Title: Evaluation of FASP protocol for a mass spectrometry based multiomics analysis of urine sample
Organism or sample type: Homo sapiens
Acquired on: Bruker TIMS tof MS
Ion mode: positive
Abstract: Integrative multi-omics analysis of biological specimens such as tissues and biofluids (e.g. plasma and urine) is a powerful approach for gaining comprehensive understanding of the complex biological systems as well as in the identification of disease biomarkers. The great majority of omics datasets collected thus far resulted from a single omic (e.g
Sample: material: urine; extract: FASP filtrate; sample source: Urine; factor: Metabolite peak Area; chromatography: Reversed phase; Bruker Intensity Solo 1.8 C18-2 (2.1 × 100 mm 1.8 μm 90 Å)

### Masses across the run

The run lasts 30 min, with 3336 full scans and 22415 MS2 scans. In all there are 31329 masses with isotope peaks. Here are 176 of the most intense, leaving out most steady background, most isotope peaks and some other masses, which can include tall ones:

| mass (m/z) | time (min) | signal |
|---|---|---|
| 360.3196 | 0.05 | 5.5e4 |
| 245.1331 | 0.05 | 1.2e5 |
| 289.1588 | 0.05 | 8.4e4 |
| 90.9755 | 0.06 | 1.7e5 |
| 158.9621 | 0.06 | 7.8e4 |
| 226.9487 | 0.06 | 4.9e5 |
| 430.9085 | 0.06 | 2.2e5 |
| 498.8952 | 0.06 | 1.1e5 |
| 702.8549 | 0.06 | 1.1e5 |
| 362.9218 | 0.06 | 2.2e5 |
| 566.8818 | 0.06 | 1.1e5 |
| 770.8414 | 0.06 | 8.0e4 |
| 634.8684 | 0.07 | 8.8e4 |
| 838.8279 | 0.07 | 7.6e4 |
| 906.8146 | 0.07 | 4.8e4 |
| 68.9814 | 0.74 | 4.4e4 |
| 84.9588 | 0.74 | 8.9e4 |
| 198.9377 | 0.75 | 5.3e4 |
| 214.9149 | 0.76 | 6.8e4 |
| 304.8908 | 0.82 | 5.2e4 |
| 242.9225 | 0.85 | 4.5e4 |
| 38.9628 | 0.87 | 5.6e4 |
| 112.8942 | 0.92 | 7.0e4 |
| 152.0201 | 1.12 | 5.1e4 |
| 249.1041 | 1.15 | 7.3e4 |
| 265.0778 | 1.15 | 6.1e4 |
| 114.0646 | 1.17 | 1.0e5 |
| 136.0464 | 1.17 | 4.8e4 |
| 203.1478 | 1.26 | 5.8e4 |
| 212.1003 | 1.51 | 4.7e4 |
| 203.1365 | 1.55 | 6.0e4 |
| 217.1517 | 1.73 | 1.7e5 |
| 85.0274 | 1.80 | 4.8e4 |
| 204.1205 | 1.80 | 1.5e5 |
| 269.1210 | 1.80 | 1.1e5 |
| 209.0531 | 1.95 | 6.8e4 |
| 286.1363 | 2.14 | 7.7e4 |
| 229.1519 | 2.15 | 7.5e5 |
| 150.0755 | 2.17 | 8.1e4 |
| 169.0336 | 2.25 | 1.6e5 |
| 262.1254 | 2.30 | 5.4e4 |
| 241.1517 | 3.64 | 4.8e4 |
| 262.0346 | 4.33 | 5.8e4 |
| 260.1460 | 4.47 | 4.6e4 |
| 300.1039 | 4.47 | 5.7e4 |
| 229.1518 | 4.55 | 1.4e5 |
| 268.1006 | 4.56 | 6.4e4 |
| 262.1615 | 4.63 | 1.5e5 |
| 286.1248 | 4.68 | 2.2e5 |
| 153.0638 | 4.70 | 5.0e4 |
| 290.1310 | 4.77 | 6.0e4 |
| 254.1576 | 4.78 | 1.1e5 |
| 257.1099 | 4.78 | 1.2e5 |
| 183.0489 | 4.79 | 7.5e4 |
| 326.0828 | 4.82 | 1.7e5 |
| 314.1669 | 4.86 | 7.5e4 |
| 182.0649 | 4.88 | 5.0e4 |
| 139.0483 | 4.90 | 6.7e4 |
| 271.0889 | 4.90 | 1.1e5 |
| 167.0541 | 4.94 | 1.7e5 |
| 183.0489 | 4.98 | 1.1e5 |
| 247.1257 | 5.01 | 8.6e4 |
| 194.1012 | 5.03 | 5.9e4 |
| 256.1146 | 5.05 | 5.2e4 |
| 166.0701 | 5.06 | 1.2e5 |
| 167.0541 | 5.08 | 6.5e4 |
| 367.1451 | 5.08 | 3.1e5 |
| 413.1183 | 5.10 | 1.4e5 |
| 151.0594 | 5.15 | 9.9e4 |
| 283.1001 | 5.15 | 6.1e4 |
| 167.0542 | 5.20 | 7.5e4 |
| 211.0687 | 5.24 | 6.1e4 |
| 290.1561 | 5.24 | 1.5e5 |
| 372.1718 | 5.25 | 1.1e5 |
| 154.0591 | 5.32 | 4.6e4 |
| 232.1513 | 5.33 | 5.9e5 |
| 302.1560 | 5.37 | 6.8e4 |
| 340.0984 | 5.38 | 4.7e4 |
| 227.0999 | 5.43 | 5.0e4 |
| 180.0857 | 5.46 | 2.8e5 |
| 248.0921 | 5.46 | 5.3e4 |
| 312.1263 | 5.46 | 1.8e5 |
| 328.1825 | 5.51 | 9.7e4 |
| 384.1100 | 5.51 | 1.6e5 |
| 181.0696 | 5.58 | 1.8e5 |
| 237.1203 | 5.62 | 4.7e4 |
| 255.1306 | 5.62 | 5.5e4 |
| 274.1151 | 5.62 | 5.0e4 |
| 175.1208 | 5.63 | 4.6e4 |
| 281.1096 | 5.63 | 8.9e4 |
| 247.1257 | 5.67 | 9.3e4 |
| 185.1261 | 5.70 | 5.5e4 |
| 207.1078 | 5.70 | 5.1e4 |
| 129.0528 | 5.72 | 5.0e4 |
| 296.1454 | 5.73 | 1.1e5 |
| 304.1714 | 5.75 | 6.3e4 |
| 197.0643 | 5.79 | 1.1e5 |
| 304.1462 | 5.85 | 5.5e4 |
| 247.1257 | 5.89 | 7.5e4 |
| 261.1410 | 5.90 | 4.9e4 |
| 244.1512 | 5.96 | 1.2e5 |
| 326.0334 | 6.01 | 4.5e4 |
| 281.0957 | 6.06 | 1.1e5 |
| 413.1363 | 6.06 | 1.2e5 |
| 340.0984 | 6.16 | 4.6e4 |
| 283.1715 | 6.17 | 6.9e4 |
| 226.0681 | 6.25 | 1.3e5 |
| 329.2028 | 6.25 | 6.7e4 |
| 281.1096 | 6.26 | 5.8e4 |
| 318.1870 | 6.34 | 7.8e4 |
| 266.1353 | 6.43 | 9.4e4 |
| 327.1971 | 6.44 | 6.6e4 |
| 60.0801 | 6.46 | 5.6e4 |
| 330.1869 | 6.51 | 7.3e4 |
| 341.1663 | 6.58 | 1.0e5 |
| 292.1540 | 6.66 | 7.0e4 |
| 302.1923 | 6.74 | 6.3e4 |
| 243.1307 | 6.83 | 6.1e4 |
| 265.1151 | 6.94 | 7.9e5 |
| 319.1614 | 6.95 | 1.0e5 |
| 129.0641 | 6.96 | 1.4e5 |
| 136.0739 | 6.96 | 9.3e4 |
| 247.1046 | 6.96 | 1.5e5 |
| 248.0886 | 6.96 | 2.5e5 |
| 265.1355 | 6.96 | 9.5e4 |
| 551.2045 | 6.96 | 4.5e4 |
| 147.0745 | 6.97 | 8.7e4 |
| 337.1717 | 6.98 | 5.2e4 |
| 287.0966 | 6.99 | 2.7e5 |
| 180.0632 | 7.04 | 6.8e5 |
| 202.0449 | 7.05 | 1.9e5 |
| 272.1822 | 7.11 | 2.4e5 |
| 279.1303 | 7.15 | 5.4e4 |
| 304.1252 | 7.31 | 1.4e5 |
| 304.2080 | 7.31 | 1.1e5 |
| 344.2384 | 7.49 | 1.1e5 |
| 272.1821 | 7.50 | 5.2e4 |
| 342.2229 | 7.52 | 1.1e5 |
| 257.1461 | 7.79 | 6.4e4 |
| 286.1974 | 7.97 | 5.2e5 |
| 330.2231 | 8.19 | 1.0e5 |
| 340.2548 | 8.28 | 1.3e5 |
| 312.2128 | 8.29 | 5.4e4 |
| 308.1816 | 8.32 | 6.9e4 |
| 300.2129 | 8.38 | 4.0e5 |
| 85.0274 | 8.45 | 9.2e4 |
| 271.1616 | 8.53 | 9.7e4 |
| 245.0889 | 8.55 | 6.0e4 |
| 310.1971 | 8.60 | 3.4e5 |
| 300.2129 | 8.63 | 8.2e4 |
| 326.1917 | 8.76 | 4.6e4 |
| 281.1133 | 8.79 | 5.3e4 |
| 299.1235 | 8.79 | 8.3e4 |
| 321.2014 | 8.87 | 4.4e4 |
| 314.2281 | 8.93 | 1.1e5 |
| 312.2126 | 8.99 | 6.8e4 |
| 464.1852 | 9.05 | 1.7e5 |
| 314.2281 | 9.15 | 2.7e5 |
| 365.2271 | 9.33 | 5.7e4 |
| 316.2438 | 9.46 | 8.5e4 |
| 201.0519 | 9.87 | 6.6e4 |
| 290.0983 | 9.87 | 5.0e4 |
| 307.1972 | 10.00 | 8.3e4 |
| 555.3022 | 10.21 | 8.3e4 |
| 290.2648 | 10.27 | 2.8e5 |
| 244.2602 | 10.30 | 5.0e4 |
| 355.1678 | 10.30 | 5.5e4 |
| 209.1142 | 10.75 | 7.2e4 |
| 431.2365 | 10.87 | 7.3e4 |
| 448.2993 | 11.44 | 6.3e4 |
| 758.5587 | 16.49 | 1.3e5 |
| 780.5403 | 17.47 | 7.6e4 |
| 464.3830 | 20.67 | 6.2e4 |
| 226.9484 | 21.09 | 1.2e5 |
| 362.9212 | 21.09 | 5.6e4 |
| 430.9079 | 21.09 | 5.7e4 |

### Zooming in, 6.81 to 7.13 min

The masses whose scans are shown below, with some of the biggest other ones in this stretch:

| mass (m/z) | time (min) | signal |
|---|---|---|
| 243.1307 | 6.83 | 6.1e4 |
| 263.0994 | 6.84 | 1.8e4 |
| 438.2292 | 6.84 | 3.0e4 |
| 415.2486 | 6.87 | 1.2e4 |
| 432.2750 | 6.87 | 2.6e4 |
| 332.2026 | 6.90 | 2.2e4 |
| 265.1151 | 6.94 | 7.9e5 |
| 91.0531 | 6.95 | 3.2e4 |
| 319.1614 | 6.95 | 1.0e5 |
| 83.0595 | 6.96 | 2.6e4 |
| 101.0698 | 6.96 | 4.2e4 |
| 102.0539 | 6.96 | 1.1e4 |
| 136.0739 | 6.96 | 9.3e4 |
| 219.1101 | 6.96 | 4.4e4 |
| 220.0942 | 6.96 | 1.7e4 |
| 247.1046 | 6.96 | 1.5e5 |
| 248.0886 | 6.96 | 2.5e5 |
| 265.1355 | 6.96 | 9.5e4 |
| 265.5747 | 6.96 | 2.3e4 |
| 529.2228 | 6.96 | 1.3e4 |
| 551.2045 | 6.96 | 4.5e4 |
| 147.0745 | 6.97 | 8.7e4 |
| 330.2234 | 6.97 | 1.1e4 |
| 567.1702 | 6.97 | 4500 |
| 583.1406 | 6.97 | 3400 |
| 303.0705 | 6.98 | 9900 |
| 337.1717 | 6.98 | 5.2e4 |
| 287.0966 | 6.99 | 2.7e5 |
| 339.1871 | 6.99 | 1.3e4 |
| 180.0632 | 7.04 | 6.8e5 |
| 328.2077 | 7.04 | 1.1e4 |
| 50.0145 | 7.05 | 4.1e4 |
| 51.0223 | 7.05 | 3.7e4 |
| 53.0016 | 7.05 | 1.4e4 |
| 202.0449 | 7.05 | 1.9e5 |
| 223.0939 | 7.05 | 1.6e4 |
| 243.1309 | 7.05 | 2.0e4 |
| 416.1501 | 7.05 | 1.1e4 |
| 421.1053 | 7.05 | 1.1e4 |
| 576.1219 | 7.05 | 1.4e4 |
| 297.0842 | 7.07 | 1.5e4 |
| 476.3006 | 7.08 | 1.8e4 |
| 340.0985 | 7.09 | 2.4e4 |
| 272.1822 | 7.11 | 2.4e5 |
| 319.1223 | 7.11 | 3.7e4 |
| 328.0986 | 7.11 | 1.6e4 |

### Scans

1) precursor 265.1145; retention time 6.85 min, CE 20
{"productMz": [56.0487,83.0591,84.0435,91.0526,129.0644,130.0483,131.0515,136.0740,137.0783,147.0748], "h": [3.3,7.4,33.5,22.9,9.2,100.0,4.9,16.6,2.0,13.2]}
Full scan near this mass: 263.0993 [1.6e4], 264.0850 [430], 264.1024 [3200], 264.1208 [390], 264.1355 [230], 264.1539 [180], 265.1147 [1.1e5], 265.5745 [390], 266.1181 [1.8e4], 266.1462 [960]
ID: C13H16N2O4, seen as [M+H]+; assigned to Phenylacetylglutamine, NC(=O)CCC(NC(=O)Cc1ccccc1)C(=O)O.
Chance of each structure for C13H16N2O4 [M+H]+: Phenylacetylglutamine, NC(=O)CCC(NC(=O)Cc1ccccc1)C(=O)O (91%) | none of these (9%)
Fragment ions: 147.0748: C5H11N2O3+ | 136.0740: C8H10NO+ | 130.0483: C5H8NO3+ | 129.0644: C5H9N2O2+ | 91.0526: C7H7+ benzyl/tropylium | 84.0435: C4H6NO+ | 83.0591: C4H7N2+

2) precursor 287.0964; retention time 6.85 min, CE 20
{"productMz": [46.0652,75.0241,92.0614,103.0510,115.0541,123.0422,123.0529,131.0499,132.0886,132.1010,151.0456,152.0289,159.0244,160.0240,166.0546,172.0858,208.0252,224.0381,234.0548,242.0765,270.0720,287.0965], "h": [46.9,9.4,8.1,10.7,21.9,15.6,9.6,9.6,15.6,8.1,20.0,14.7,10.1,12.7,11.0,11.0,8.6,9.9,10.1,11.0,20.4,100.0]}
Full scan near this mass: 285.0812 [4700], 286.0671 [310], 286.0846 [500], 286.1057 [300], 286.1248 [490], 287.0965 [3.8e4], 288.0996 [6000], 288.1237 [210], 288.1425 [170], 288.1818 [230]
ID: Appears at about the same time as scan 1, and the two masses fit one molecule, C13H16N2O4, as [M+H]+ there and [M+Na]+ here. [M+Na]+ of C13H16N2O4: Phenylacetylglutamine, NC(=O)CCC(NC(=O)Cc1ccccc1)C(=O)O, or an isomer much like it. Likely class: Carboxylic acids and derivatives. This scan alone may not settle the call.
Chance of each structure for C13H16N2O4 [M+Na]+: Phenylacetylglutamine, NC(=O)CCC(NC(=O)Cc1ccccc1)C(=O)O (39%) | none of these (61%)
Fragment ions: 287.0965: C13H16N2NaO4+ precursor | 270.0720: C13H13NNaO4+ loss of NH3 | 242.0765: C12H13NNaO3+ loss of CH3NO | 151.0456: C5H8N2NaO2+ | 131.0499: C9H7O+ | 115.0541: C9H7+ | 46.0652: C2H8N+

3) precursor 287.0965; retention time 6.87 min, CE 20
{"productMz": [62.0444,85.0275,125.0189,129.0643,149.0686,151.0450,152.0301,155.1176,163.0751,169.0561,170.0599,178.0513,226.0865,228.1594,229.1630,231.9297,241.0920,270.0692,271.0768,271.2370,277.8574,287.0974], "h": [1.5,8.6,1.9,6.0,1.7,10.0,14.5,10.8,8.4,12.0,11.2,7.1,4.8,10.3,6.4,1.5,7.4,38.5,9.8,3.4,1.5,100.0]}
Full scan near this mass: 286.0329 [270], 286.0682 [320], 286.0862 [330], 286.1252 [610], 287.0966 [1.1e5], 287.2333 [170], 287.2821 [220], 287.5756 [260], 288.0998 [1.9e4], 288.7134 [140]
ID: Elutes with scan 1, and together they fit one molecule, C13H16N2O4, as [M+H]+ there and [M+Na]+ here. [M+Na]+ of C13H16N2O4, probably Phenylacetylglutamine, NC(=O)CCC(NC(=O)Cc1ccccc1)C(=O)O. This scan alone may not settle the call.
Chance of each structure for C13H16N2O4 [M+Na]+: Phenylacetylglutamine, NC(=O)CCC(NC(=O)Cc1ccccc1)C(=O)O (87%) | none of these (13%)
Fragment ions: 287.0974: C13H16N2NaO4+ precursor | 270.0692: C13H13NNaO4+ loss of NH3 | 241.0920: C12H14N2NaO2+ loss of CH2O2 | 170.0599: C11H8NO+ | 169.0561: C5H10N2NaO3+ | 163.0751: C10H11O2+ | 152.0301: C5H7NNaO3+ | 125.0189: C4H6NaO3+ | 85.0275: C4H5O2+

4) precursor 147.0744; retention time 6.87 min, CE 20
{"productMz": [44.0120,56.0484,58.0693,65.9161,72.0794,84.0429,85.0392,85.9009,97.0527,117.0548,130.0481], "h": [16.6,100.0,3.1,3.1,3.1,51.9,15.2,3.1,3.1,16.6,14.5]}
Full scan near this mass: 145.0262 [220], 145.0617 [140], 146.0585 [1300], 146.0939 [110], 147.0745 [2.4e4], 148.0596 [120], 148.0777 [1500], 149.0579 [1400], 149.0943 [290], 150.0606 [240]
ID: Comes out with scan 1, whose fragments include this mass, so it may be a piece formed before the scan. Going by this scan only: Composition C5H11N2O3+; not identified further. Likely class: Carboxylic acids and derivatives.
Fragment ions: 130.0481: C5H8NO3+ loss of NH3 | 85.0392: C3H5N2O+ loss of C2H6O2 | 84.0429: C4H6NO+ loss of CH5NO2 | 56.0484: C3H6N+ loss of C2H5NO3 | 44.0120: CH2NO+

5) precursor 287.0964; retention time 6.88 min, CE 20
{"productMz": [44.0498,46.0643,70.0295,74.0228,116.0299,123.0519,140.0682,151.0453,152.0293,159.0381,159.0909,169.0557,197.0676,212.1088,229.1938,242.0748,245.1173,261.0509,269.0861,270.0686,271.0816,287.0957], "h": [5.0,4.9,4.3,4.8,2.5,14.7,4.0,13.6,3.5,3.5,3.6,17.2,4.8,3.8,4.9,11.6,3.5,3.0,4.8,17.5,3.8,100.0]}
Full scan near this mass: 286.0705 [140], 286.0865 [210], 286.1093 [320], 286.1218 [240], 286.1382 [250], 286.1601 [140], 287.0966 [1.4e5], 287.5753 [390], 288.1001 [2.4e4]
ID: Appears at about the same time as scan 1, and together they fit one molecule, C13H16N2O4, as [M+H]+ there and [M+Na]+ here. So this ion is probably C13H16N2NaO4+.
Fragment ions: 287.0957: C13H16N2NaO4+ precursor | 269.0861: C13H14N2NaO3+ loss of H2O | 242.0748: C12H13NNaO3+ loss of CH3NO | 197.0676: C10H10N2NaO+ loss of C3H6O3 | 169.0557: C5H10N2NaO3+ | 159.0909: C10H11N2+ | 152.0293: C5H7NNaO3+ | 151.0453: C5H8N2NaO2+ | 123.0519: C4H8N2NaO+ | 116.0299: C2H7NNaO3+ | 74.0228: C2H4NO2+ | 70.0295: C3H4NO+ | 46.0643: C2H8N+ | 44.0498: C2H6N+

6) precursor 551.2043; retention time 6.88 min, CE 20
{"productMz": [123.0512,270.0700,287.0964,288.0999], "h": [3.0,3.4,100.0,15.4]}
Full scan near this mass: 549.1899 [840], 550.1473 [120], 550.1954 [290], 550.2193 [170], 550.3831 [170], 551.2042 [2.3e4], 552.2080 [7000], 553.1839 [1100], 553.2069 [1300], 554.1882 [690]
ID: Comes out with scan 1, and together they fit one molecule, C13H16N2O4, as [M+H]+ there and [2M+Na]+ here. So this ion is probably C26H32N4NaO8+.

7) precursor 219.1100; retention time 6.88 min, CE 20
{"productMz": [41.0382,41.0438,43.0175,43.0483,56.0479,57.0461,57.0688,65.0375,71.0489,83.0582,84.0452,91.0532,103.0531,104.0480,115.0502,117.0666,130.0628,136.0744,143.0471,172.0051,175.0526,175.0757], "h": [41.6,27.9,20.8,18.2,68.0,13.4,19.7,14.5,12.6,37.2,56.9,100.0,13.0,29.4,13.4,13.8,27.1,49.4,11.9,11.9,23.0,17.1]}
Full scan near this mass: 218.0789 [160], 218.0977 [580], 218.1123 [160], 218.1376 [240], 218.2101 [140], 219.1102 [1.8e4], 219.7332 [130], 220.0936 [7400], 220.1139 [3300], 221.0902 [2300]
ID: Composition C12H15N2O2+; not identified further. This scan alone may not settle the call.
Fragment ions: 175.0757: C11H11O2+ loss of CH4N2 | 143.0471: C10H7O+ loss of C2H8N2O | 136.0744: C8H10NO+ loss of C4H5NO | 130.0628: C9H8N+ loss of C3H7NO2 | 117.0666: C4H9N2O2+ | 115.0502: C4H7N2O2+ | 104.0480: C7H6N+ | 103.0531: C8H7+ | 91.0532: C7H7+ | 84.0452: C4H6NO+ | 83.0582: C4H7N2+ | 71.0489: C4H7O+ | 65.0375: C5H5+ | 57.0688: C4H9+ | 57.0461: C2H5N2+ | 56.0479: C3H6N+ | 43.0175: C2H3O+ | 41.0382: C3H5+

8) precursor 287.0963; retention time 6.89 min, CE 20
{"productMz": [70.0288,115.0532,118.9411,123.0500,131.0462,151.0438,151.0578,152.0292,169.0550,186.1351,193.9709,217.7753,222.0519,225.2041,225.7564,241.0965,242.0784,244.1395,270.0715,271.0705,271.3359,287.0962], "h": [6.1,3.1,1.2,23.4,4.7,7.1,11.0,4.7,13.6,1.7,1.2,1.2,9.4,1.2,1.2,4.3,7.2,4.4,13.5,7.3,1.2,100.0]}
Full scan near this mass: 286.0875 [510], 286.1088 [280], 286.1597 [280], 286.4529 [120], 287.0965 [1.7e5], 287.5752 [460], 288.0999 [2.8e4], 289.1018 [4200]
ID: Elutes with scan 1, and the two masses fit one molecule, C13H16N2O4, as [M+H]+ there and [M+Na]+ here. The ion is then C13H16N2NaO4+.
Fragment ions: 287.0962: C13H16N2NaO4+ precursor | 271.0705: C12H12N2NaO4+ loss of CH4 | 270.0715: C13H13NNaO4+ loss of NH3 | 242.0784: C12H13NNaO3+ loss of CH3NO | 152.0292: C5H7NNaO3+ | 115.0532: C9H7+ | 70.0288: C3H4NO+

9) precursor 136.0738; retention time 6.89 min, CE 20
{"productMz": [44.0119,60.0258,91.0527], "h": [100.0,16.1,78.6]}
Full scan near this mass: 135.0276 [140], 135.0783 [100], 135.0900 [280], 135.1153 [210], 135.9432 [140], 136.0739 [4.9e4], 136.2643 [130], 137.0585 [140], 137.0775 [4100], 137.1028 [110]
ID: Elutes with scan 1, whose fragments include this mass, so it may be a piece broken off in the ion source. Without that clue: Composition C8H10NO+; not identified further. This scan alone may not settle the call.
Fragment ions: 91.0527: C7H7+ loss of CH3NO | 44.0119: CH2NO+ loss of C7H8

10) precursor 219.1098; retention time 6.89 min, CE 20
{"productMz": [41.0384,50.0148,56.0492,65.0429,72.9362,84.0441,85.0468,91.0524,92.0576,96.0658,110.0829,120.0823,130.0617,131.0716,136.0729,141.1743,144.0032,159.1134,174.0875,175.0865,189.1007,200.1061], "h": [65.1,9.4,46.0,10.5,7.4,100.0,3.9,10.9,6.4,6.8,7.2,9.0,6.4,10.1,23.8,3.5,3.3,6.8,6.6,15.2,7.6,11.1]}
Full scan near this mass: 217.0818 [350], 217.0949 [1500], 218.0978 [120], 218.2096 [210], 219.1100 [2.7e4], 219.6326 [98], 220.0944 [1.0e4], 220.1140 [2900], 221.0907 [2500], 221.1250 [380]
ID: Composition C12H15N2O2+; not identified further. This scan alone may not settle the call.
Fragment ions: 189.1007: C11H13N2O+ loss of CH2O | 175.0865: C10H11N2O+ loss of C2H4O | 91.0524: C7H7+ | 84.0441: C4H6NO+ | 56.0492: C3H6N+ | 41.0384: C3H5+

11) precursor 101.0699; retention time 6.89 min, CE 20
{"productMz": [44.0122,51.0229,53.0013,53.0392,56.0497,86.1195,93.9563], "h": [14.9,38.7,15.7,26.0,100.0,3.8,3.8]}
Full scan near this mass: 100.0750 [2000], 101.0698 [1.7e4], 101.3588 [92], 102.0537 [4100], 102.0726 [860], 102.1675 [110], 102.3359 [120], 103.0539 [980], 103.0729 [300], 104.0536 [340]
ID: Tentative composition C4H9N2O+. May be an in-source fragment.
Fragment ions: 56.0497: C3H6N+ loss of CH3NO | 53.0013: C3HO+ | 44.0122: CH2NO+ loss of C3H7N

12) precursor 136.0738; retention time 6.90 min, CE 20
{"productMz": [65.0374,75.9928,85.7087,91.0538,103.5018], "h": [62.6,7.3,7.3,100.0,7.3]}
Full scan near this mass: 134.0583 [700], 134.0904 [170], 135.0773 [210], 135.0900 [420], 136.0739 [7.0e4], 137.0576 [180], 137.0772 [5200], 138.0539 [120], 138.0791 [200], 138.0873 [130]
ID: Comes out with scan 1, whose fragments include this mass, so it may be a piece formed before the scan. Going by this scan only: Tentative composition C8H10NO+.
Fragment ions: 91.0538: C7H7+ loss of CH3NO | 65.0374: C5H5+ loss of C3H5NO

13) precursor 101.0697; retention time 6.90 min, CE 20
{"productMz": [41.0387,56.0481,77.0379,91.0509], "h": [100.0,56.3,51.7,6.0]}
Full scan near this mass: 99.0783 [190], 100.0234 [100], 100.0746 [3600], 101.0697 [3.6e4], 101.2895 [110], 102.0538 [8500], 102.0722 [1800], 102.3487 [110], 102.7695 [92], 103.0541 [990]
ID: Tentative composition C4H9N2O+.
Fragment ions: 56.0481: C3H6N+ loss of CH3NO | 41.0387: C3H5+ loss of CH4N2O

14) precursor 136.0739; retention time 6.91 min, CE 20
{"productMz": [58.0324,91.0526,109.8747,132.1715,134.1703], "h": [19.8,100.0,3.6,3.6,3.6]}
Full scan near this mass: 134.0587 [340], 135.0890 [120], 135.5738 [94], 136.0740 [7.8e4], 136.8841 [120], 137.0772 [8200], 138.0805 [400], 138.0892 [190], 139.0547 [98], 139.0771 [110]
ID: Comes out with scan 1, whose fragments include this mass, so it may be a piece formed before the scan. From this scan alone: Tentative composition C8H10NO+.
Fragment ions: 91.0526: C7H7+ loss of CH3NO

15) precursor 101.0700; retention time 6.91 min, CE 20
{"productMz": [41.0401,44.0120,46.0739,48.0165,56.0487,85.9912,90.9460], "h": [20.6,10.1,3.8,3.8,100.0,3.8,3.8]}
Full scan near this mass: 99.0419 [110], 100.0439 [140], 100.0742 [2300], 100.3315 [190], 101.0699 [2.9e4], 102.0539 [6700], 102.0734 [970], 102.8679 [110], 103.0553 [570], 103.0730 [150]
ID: Tentative composition C4H9N2O+.
Fragment ions: 56.0487: C3H6N+ loss of CH3NO | 44.0120: CH2NO+ loss of C3H7N | 41.0401: C3H5+ loss of CH4N2O

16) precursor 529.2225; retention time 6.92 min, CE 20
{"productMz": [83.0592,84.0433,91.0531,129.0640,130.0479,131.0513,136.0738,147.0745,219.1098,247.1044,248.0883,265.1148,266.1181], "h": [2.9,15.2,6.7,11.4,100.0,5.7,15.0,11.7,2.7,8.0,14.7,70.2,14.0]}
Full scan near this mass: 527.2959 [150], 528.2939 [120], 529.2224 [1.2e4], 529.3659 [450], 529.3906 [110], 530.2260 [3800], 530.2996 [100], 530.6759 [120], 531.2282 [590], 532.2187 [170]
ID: Appears at about the same time as scan 1, and the two masses fit one molecule, C13H16N2O4, as [M+H]+ there and [2M+H]+ here. That would make the ion C26H33N4O8+.
Fragment ions: 147.0745: C5H11N2O3+ | 129.0640: C5H9N2O2+ | 91.0531: C7H7+ | 84.0433: C4H6NO+

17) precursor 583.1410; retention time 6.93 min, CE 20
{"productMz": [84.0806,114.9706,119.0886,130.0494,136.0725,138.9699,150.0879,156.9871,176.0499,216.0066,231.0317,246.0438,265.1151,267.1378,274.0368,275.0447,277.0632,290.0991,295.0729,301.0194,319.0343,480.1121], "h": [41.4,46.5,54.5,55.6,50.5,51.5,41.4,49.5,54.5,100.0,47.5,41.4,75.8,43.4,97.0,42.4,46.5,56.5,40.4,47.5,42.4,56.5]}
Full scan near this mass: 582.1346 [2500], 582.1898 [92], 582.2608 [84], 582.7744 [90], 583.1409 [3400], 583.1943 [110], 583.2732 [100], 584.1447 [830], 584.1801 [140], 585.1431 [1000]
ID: Small ions: 84.0806 C5H10N+. Possible markers: 84.0806 (lysine or pipecolate immonium). No confident formula. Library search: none.

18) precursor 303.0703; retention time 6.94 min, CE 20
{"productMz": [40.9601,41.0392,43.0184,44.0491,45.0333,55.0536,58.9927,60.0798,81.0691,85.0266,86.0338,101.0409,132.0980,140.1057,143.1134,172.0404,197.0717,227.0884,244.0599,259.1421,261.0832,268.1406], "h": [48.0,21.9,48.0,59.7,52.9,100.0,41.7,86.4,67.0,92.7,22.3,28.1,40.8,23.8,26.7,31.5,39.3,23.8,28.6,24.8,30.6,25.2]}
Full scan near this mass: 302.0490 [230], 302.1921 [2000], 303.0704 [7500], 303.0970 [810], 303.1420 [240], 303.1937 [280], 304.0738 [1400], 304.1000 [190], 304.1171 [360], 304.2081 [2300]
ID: Appears at about the same time as scan 1, and the two masses fit one molecule, C13H16N2O4, as [M+H]+ there and [M+K]+ here. From this scan alone: Small ions: 60.0798 C3H10N+, 55.0536 C4H7+, 45.0333 C2H5O+, 44.0491 C2H6N+, 43.0184 C2H3O+, 41.0392 C3H5+. No confident formula. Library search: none.

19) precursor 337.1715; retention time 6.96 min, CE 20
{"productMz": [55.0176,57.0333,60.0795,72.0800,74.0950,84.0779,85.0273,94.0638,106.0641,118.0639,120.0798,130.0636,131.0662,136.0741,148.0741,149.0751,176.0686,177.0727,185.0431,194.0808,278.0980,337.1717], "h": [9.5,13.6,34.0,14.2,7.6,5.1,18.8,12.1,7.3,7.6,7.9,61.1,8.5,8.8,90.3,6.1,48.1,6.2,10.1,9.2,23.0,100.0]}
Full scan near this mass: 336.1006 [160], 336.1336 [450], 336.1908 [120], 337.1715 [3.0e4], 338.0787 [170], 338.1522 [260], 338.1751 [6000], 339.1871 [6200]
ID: Tentative composition C17H25N2O5+.
Fragment ions: 337.1717: C17H25N2O5+ precursor | 278.0980: C14H16NO5+ loss of C3H9N | 194.0808: C10H12NO3+ | 185.0431: C8H9O5+ | 176.0686: C10H10NO2+ | 148.0741: C9H10NO+ | 136.0741: C8H10NO+ | 130.0636: C9H8N+ | 120.0798: C8H10N+ | 118.0639: C8H8N+ | 106.0641: C7H8N+ | 94.0638: C6H8N+ | 85.0273: C4H5O2+ | 74.0950: C4H12N+ | 72.0800: C4H10N+ | 60.0795: C3H10N+ | 57.0333: C3H5O+ | 55.0176: C3H3O+

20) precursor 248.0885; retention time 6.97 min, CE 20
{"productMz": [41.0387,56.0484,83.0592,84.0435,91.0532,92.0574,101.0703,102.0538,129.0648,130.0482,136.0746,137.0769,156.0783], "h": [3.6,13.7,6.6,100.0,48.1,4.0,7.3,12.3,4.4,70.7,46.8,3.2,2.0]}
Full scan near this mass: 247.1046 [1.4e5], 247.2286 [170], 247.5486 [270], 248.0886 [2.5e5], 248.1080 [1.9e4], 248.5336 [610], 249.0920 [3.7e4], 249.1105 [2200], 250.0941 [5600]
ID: [M+H-H2O]+ of C13H15NO5; a weak lead is N-Phenylacetylglutamic acid, O=C(O)CCC(NC(=O)Cc1ccccc1)C(=O)O or something close to it. Likely class: Carboxylic acids and derivatives.
Chance of each structure for C13H15NO5 [M+H-H2O]+: N-Phenylacetylglutamic acid, O=C(O)CCC(NC(=O)Cc1ccccc1)C(=O)O (44%) | none of these (56%)
Fragment ions: 136.0746: C8H10NO+ | 130.0482: C5H8NO3+ | 102.0538: C4H8NO2+ | 91.0532: C7H7+ | 84.0435: C4H6NO+ | 56.0484: C3H6N+

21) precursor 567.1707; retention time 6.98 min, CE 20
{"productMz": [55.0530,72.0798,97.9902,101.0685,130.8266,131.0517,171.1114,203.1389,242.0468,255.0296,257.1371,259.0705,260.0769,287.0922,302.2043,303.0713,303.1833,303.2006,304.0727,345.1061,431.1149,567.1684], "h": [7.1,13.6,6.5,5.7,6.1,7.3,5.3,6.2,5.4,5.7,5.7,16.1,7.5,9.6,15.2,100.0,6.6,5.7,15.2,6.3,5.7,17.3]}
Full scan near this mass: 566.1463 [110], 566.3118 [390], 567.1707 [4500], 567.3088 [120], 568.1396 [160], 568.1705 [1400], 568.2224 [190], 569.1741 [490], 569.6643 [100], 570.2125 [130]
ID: Small ions: 72.0798 C4H10N+, 55.0530 C4H7+. No confident formula. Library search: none.

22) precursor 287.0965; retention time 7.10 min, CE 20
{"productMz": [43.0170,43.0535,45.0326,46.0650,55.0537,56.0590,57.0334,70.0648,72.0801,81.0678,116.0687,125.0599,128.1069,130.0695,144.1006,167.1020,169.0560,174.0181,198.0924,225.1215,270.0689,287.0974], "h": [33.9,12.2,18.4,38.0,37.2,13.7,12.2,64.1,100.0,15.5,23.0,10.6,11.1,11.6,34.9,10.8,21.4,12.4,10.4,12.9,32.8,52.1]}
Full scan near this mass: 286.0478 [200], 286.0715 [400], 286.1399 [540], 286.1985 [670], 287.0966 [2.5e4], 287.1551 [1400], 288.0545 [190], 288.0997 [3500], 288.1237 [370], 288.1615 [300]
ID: This mass peaks at the same time as that of scan 1, and the two masses fit one molecule, C13H16N2O4, as [M+H]+ there and [M+Na]+ here. Without that clue: Precursor loses NH3 to 270.0689. Small ions: 116.0687 C5H10NO2+, 72.0801 C4H10N+, 70.0648 C4H8N+, 57.0334 C3H5O+, 55.0537 C4H7+, 46.0650 C2H8N+, 45.0326 C2H5O+, 43.0535 C3H7+, 43.0170 C2H3O+. Possible markers: 70.0648 (proline immonium). No confident formula. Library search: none.

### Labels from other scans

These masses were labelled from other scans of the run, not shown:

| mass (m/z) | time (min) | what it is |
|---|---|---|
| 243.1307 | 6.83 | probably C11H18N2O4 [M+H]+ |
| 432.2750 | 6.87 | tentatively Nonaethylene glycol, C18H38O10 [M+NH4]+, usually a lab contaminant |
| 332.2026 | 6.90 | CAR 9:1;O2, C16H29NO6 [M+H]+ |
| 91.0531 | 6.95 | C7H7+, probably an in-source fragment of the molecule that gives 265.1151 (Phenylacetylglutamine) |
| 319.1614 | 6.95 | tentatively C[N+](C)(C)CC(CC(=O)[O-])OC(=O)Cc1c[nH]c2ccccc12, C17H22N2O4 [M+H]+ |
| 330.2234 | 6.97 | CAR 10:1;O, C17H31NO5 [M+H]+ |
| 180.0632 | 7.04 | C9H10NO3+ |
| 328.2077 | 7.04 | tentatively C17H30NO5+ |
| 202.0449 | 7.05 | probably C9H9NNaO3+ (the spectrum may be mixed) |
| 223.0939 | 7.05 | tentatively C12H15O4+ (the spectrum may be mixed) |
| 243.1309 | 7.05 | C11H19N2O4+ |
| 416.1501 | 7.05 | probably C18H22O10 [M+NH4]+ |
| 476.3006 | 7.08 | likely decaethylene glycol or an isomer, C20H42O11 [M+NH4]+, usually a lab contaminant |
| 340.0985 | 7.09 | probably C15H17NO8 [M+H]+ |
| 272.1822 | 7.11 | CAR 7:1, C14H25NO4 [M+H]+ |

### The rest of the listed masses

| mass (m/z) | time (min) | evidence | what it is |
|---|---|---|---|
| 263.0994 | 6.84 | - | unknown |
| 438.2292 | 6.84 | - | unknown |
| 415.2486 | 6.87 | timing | probably [M+H]+ of the molecule that gives 432.2750 (tentatively Nonaethylene glycol), usually a lab contaminant |
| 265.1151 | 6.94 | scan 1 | Phenylacetylglutamine, C13H16N2O4 [M+H]+ |
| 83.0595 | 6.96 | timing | probably an in-source fragment of the molecule that gives 219.1101 (C12H15N2O2+) |
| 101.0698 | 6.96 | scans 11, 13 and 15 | tentatively C4H9N2O+ |
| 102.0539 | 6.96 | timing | probably an in-source fragment of the molecule that gives 248.0886 (tentatively N-Phenylacetylglutamic acid or an isomer) |
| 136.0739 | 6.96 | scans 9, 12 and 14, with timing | C8H10NO+, probably an in-source fragment of the molecule that gives 265.1151 (Phenylacetylglutamine) |
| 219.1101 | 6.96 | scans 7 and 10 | probably C12H15N2O2+ |
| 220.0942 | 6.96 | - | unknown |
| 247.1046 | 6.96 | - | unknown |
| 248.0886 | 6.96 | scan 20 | tentatively N-Phenylacetylglutamic acid or an isomer, C13H15NO5 [M+H-H2O]+ |
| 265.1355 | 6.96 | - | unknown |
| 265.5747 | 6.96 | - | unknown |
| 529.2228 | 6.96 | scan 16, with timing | probably [2M+H]+ of the molecule that gives 265.1151 (Phenylacetylglutamine) |
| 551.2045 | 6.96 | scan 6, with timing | probably [2M+Na]+ of the molecule that gives 265.1151 (Phenylacetylglutamine) |
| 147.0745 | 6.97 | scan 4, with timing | C5H11N2O3+, probably an in-source fragment of the molecule that gives 265.1151 (Phenylacetylglutamine) |
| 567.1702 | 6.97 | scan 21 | unknown |
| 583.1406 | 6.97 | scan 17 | unknown |
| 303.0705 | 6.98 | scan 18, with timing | probably [M+K]+ of the molecule that gives 265.1151 (Phenylacetylglutamine) |
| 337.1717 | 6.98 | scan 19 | tentatively C17H25N2O5+ |
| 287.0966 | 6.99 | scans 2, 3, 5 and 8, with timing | probably [M+Na]+ of the molecule that gives 265.1151 (Phenylacetylglutamine) |
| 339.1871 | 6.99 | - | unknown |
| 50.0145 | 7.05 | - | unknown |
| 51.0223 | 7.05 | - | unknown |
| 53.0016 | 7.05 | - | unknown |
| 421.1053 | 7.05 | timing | probably [M+Na]+ of the molecule that gives 416.1501 (C18H22O10) |
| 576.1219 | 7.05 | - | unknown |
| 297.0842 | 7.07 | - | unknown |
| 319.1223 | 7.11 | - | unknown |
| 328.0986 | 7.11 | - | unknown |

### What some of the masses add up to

- At 6.87 min, 2 masses probably come from one molecule, tentatively Nonaethylene glycol (C18H38O10), usually a lab contaminant: 432.2750 [M+NH4]+ and 415.2486 [M+H]+.
- At 6.94 min, 8 masses probably come from one molecule, Phenylacetylglutamine (C13H16N2O4): 265.1151 [M+H]+, 287.0966 [M+Na]+, 303.0705 [M+K]+, 529.2228 [2M+H]+, 551.2045 [2M+Na]+, 91.0531 fragment, 136.0739 fragment and 147.0745 fragment.
- At 6.96 min, 2 masses probably come from one molecule, tentatively N-Phenylacetylglutamic acid or an isomer (C13H15NO5): 248.0886 [M+H-H2O]+ and 102.0539 fragment.
- At 7.05 min, 2 masses probably come from one molecule, C18H22O10: 416.1501 [M+NH4]+ and 421.1053 [M+Na]+.